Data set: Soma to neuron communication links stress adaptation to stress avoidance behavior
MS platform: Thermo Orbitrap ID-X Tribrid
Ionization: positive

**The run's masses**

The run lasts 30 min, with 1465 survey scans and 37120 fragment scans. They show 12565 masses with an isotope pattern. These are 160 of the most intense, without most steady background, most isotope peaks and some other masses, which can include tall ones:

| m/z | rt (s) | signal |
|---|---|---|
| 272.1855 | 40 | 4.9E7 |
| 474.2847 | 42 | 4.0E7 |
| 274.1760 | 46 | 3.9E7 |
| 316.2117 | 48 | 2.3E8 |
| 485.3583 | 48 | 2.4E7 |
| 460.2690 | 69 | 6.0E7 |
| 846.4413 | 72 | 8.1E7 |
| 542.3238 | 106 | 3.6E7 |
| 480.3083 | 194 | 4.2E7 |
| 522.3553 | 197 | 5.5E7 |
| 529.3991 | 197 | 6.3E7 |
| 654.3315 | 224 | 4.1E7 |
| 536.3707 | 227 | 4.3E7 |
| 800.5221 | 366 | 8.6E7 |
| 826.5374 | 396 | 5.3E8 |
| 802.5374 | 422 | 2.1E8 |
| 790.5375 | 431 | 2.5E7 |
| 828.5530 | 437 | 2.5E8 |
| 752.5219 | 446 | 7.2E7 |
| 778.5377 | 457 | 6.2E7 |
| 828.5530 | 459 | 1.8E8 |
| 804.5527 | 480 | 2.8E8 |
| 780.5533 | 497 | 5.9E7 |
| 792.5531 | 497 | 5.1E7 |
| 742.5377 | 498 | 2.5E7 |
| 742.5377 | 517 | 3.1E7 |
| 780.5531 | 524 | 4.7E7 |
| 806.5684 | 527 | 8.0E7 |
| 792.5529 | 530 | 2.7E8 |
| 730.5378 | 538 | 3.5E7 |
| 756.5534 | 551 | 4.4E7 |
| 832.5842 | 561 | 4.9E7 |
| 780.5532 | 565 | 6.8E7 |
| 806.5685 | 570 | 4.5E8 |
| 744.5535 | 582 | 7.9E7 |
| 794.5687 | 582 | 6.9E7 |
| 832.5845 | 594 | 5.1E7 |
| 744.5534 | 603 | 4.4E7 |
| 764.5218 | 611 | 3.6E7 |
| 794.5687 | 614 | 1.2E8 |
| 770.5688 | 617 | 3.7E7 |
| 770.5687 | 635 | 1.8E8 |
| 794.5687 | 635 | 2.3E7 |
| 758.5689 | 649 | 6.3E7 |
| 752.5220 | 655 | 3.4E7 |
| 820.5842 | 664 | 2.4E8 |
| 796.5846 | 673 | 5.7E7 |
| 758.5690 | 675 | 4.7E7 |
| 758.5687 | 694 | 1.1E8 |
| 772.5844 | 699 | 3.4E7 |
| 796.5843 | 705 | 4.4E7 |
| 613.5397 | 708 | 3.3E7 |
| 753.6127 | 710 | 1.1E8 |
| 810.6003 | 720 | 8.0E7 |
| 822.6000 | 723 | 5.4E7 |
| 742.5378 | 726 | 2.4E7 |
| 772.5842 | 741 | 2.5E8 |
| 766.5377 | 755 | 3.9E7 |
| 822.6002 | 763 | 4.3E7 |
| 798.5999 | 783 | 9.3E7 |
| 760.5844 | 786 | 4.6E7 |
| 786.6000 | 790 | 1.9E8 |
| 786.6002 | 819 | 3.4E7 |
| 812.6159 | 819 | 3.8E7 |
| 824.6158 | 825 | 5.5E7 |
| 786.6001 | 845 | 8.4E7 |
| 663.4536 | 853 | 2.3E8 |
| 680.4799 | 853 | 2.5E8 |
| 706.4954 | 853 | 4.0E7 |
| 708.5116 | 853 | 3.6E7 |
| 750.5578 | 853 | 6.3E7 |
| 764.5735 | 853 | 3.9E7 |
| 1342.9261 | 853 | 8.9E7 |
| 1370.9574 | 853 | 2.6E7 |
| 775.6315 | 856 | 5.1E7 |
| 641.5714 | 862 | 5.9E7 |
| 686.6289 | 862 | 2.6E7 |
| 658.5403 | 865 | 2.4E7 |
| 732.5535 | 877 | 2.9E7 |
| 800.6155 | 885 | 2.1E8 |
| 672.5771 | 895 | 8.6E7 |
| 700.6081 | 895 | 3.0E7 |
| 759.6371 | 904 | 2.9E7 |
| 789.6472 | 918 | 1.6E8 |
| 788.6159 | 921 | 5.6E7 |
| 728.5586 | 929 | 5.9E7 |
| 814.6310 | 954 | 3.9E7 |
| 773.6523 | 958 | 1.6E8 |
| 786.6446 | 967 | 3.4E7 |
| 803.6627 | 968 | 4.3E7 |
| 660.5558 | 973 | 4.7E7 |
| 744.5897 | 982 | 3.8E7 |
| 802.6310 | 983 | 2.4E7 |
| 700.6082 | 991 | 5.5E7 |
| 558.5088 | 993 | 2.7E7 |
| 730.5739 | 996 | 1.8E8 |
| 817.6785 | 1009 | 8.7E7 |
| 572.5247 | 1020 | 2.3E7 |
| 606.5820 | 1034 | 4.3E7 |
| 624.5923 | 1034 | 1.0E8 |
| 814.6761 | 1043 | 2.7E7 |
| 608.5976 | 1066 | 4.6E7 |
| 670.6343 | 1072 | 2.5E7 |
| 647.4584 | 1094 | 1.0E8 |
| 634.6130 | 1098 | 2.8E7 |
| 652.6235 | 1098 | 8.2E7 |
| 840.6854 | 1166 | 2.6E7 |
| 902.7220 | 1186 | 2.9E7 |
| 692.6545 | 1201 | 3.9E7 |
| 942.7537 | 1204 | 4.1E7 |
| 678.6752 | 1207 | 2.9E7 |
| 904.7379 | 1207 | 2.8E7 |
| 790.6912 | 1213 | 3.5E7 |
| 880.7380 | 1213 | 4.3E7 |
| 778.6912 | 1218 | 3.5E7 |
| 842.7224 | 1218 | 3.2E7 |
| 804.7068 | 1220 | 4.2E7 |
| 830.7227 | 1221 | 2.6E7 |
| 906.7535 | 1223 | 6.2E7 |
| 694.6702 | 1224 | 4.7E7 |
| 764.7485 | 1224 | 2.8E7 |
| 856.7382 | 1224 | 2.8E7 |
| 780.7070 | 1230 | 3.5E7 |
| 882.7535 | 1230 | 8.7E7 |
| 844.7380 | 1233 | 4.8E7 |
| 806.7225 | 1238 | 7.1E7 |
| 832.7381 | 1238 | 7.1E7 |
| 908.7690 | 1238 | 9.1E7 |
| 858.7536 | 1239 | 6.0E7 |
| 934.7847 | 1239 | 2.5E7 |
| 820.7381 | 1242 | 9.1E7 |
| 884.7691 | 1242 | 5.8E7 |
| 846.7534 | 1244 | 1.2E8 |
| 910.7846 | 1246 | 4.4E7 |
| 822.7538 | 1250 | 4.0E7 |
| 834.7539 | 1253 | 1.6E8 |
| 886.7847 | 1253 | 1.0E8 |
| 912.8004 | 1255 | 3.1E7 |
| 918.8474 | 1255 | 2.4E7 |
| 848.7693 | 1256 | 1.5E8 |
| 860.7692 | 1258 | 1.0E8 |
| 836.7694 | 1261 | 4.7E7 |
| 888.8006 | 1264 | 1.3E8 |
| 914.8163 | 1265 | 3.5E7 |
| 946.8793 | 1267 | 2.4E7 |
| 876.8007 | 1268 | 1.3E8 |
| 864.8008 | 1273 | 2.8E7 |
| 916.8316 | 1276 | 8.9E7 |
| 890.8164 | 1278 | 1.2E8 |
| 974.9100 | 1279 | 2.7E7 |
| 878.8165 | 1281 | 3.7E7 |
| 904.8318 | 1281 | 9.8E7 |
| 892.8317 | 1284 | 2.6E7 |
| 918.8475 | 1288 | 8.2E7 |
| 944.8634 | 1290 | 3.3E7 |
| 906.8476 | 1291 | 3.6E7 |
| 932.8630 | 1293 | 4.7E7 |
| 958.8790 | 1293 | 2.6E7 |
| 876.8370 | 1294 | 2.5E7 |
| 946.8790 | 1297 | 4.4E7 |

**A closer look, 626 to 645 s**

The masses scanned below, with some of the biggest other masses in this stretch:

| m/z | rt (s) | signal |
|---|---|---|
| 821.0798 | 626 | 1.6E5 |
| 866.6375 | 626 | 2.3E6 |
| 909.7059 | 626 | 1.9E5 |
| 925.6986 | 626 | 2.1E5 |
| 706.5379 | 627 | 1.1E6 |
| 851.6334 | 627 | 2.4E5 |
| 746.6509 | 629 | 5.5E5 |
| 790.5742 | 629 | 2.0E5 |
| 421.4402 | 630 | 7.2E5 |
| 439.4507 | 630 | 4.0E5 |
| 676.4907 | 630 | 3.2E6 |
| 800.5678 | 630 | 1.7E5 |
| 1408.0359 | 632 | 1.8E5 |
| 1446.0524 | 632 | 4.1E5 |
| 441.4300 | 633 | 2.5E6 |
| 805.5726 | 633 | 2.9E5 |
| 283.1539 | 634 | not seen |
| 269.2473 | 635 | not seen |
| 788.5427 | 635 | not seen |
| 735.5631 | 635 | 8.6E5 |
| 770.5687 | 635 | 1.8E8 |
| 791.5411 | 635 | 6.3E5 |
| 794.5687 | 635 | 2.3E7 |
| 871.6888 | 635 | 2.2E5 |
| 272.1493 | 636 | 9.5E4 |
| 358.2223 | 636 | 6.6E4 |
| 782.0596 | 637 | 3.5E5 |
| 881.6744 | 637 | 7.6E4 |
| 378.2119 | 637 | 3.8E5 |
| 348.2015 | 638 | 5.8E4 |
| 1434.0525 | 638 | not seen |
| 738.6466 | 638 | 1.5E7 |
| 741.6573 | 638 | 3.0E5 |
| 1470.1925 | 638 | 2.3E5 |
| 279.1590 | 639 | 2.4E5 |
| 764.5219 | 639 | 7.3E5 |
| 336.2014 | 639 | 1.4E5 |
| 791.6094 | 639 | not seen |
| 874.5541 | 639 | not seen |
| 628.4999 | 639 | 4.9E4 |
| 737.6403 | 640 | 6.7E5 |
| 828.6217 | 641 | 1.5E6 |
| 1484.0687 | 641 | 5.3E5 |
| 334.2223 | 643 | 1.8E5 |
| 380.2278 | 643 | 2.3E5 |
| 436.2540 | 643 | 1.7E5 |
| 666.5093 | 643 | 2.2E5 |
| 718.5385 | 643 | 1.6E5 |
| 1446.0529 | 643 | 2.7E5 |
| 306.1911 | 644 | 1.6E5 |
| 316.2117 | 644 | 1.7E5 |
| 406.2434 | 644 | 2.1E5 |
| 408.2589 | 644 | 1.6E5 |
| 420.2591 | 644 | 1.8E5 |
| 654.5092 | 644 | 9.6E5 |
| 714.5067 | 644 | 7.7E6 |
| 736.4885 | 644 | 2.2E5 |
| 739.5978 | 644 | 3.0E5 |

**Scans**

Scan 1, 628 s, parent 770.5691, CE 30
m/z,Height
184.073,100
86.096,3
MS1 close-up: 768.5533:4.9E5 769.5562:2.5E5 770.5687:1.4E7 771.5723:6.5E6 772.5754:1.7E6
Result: C43H81NO8P+; most likely C43H80NO8P as [M+H]+. No structure assigned. Likely class: Glycerophospholipids.
Peak formulas, by exact mass:
184.073 C5H15NO4P+

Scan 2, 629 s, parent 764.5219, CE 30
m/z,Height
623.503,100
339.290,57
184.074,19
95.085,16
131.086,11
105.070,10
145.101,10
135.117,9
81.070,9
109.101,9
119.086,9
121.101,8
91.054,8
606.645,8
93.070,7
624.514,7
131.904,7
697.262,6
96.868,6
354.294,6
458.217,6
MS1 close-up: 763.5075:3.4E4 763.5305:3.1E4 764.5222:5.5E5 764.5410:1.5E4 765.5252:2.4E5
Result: The ion is C43H75NO8P+. Likely class: Glycerophospholipids.
Peak formulas, by exact mass:
81.070 C6H9+
91.054 C7H7+
93.070 C7H9+
95.085 C7H11+
105.070 C8H9+
109.101 C8H13+
119.086 C9H11+
121.101 C9H13+
131.086 C10H11+
135.117 C10H15+
145.101 C11H13+
339.290 C21H39O3+
623.503 C41H67O4+

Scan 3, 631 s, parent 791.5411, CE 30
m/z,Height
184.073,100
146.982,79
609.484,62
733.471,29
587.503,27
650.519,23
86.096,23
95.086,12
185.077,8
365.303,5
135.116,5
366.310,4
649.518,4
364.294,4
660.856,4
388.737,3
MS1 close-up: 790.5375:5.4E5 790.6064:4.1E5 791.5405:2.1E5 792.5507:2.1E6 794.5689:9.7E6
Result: The ion is C45H77NO8P+. Likely class: Glycerophospholipids. The selected precursor is its M+1 isotope peak.

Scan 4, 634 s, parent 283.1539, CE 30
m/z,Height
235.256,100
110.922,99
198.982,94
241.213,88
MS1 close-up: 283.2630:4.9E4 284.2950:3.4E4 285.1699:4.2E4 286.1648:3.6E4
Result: Tentative composition C15H23O5+. Much of the strong signal is not assigned to this ion.

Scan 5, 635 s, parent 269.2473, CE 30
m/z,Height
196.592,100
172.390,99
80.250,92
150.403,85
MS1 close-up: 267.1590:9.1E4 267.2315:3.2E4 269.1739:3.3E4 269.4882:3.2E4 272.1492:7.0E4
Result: Tentative composition C17H33O2+. This scan alone may not settle the call. Much of the strong signal is not assigned to this ion.

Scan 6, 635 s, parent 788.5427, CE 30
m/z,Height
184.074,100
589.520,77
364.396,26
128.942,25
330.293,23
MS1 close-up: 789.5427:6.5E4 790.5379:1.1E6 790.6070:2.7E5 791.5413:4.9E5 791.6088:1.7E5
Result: C42H79NO10P+; most likely C42H78NO10P as [M+H]+. No structure assigned. Likely class: Glycerophospholipids.
Peak formulas, by exact mass:
184.074 C5H15NO4P+
589.520 C41H67NO+•

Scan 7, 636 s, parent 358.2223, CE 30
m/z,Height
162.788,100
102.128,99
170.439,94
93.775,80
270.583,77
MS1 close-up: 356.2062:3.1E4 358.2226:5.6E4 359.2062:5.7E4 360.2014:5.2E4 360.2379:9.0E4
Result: Tentative composition C18H32NO6+. This ion alone may not settle the call. Much of the strong signal is not assigned to this ion.

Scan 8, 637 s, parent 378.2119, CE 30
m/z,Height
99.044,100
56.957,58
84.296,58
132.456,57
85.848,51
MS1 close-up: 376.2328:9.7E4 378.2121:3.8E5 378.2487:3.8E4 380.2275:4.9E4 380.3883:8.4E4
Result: The ion is C17H32NO8+. This scan alone may not settle the call. Much of the strong signal is not assigned to this ion.

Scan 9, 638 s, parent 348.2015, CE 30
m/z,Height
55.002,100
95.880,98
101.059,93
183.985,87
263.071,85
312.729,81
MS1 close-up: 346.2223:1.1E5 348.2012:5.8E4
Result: Tentative composition C16H30NO7+. This ion alone may not settle the call. Much of the strong signal is not assigned to this ion.

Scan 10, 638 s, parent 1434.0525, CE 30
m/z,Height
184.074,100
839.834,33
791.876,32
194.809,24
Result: Tentatively the lipid PC 30:0 (C38H76NO8P, [2M+Na]+). This ion alone may not settle the call.
Peak formulas, by exact mass:
184.074 C5H15NO4P+

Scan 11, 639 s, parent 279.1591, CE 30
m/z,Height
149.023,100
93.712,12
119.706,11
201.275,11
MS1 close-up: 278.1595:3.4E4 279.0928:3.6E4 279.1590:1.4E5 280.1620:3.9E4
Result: The ion is C16H23O4+. Likely class: Benzene and substituted derivatives. This scan alone may not settle the call.
Peak formulas, by exact mass:
149.023 C8H5O3+
Possible structures for C16H22O4 [M+H]+ (probability):
0.23 Dibutyl phthalate, CCCCOC(=O)c1ccccc1C(=O)OCCCC
0.05 Octyl hydrogen phthalate, CCCCCCCCOC(=O)c1ccccc1C(=O)O
0.05 Diisobutyl phthalate, CC(C)COC(=O)c1ccccc1C(=O)OCC(C)C
0.67 something else

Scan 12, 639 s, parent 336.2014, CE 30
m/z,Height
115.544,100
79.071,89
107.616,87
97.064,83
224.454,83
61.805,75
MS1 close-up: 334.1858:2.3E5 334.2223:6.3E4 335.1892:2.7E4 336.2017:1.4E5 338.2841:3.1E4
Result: Tentative composition C15H30NO7+. This ion alone may not settle the call. Much of the strong signal is not assigned to this ion.

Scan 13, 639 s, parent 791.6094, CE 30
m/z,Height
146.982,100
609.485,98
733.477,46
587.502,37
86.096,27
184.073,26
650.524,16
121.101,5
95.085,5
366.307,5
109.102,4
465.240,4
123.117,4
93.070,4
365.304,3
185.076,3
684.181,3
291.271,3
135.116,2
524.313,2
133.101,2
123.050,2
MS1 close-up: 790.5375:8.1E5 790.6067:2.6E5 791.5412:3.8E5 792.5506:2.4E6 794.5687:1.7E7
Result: By mass alone: 121.101 C9H13+, 86.096 C5H12N+.

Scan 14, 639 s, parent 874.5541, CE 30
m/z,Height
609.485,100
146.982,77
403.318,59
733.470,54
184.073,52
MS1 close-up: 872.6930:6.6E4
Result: Tentative composition C47H82NNaO10P+. This ion alone may not settle the call.
Peak formulas, by exact mass:
146.982 C2H5NaO4P+
403.318 C24H44NaO3+

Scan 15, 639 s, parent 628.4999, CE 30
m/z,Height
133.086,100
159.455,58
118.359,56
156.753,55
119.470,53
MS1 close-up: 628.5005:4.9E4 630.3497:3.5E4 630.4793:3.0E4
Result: Tentative composition C32H70NO10+. This scan alone may not settle the call. Much of the strong signal is not assigned to this ion.

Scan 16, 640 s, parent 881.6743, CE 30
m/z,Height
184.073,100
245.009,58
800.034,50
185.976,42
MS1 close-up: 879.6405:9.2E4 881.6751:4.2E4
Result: Likely the lipid PC 42:5 (C50H90NO8P, [M+NH4]+).

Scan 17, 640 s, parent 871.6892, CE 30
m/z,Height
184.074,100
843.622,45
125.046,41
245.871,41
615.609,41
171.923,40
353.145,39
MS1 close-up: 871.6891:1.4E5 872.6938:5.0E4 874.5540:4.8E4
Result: Tentative composition C49H96N2O8P+.

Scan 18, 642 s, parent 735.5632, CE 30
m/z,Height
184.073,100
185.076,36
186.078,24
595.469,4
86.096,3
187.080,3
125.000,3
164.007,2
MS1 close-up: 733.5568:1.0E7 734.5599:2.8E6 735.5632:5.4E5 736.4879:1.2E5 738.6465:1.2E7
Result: Tentative composition C39H80N2O8P+. This ion alone may not settle the call.
Peak formulas, by exact mass:
184.073 C5H15NO4P+

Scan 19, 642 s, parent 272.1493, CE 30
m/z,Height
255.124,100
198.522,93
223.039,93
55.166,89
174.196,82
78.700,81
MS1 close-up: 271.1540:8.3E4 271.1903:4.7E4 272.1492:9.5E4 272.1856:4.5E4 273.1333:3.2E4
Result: The ion is C13H22NO5+. This scan alone may not settle the call. Much of the strong signal is not assigned to this ion.

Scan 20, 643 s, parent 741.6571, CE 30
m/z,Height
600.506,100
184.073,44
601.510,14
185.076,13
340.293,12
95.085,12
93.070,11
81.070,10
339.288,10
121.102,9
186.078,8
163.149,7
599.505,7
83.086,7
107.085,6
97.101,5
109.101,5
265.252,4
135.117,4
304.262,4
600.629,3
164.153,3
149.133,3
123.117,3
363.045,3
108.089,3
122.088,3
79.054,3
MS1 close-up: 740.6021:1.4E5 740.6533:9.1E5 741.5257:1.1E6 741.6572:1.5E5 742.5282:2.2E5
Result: By mass alone: 107.085 C8H11+, 95.085 C7H11+, 93.070 C7H9+, 83.086 C6H11+, 81.070 C6H9+. The spectrum may be mixed.

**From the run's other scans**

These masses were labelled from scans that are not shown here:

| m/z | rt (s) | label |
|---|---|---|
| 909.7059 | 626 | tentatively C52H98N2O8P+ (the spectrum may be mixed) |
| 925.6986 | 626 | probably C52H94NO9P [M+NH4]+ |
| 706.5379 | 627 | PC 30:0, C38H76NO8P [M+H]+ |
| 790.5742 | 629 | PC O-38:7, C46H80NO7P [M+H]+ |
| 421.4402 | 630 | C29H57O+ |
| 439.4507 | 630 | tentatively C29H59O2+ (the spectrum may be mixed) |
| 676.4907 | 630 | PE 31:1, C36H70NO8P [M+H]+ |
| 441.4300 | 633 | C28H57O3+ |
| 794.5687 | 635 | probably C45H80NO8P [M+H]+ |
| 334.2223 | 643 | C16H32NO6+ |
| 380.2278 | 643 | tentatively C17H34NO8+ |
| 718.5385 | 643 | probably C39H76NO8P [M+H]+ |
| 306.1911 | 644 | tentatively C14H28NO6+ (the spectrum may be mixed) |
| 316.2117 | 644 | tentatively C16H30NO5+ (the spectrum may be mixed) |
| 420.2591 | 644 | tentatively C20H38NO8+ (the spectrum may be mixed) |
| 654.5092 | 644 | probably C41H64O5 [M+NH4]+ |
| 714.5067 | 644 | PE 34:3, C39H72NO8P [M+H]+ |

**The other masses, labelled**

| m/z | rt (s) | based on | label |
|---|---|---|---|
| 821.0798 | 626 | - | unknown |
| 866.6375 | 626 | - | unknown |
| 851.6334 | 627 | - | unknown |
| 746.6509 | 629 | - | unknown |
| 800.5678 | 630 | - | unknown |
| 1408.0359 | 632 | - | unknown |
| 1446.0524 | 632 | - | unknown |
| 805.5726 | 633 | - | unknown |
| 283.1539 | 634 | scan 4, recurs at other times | tentatively C15H23O5+ (the spectrum may be mixed) (not in the survey scan, so doubtful) (perhaps background, or a peak's tail) |
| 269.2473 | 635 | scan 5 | tentatively C17H33O2+ (the spectrum may be mixed) (not in the survey scan, so doubtful) |
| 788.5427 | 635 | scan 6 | probably C42H78NO10P [M+H]+ (not in the survey scan, so doubtful) |
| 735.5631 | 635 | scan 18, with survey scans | probably an isotope peak of 732.5533, and not the ion that its scan alone suggests |
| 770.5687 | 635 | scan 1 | probably C43H80NO8P [M+H]+ |
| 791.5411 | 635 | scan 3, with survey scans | probably an isotope peak of 790.5377 |
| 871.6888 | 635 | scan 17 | tentatively C49H96N2O8P+ |
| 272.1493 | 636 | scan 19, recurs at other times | probably C13H22NO5+ (the spectrum may be mixed) (perhaps background, or a peak's tail) |
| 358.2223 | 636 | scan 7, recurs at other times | tentatively C18H32NO6+ (the spectrum may be mixed) (perhaps background, or a peak's tail) |
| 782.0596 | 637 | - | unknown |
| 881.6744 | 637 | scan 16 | likely PC 42:5, C50H90NO8P [M+NH4]+ |
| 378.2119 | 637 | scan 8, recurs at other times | probably C17H32NO8+ (the spectrum may be mixed) (perhaps background, or a peak's tail) |
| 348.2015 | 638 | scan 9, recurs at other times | tentatively C16H30NO7+ (the spectrum may be mixed) (perhaps background, or a peak's tail) |
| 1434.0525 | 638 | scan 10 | tentatively PC 30:0, C38H76NO8P [2M+Na]+ (not in the survey scan, so doubtful) |
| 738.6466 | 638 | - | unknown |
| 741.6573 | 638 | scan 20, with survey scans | probably an isotope peak of 738.6466 |
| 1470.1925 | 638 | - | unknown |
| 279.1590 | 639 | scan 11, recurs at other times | probably C16H23O4+ (perhaps background, or a peak's tail) |
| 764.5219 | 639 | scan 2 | C43H75NO8P+ |
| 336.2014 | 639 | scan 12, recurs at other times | tentatively C15H30NO7+ (the spectrum may be mixed) (perhaps background, or a peak's tail) |
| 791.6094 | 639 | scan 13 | unknown |
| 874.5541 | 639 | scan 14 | tentatively C47H82NNaO10P+ (not in the survey scan, so doubtful) |
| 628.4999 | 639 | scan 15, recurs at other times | tentatively C32H70NO10+ (the spectrum may be mixed) (perhaps background, or a peak's tail) |
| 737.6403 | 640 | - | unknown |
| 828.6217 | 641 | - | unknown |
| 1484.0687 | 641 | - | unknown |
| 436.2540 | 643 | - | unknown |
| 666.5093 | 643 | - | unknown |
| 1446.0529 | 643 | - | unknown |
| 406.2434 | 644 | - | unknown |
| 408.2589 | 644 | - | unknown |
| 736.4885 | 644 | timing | probably [M+Na]+ of the molecule that gives 714.5067 (PE 34:3) |
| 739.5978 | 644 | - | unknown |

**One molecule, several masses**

- At 644 s, 2 masses probably come from one molecule, PE 34:3 (C39H72NO8P): 714.5067 [M+H]+ and 736.4885 [M+Na]+.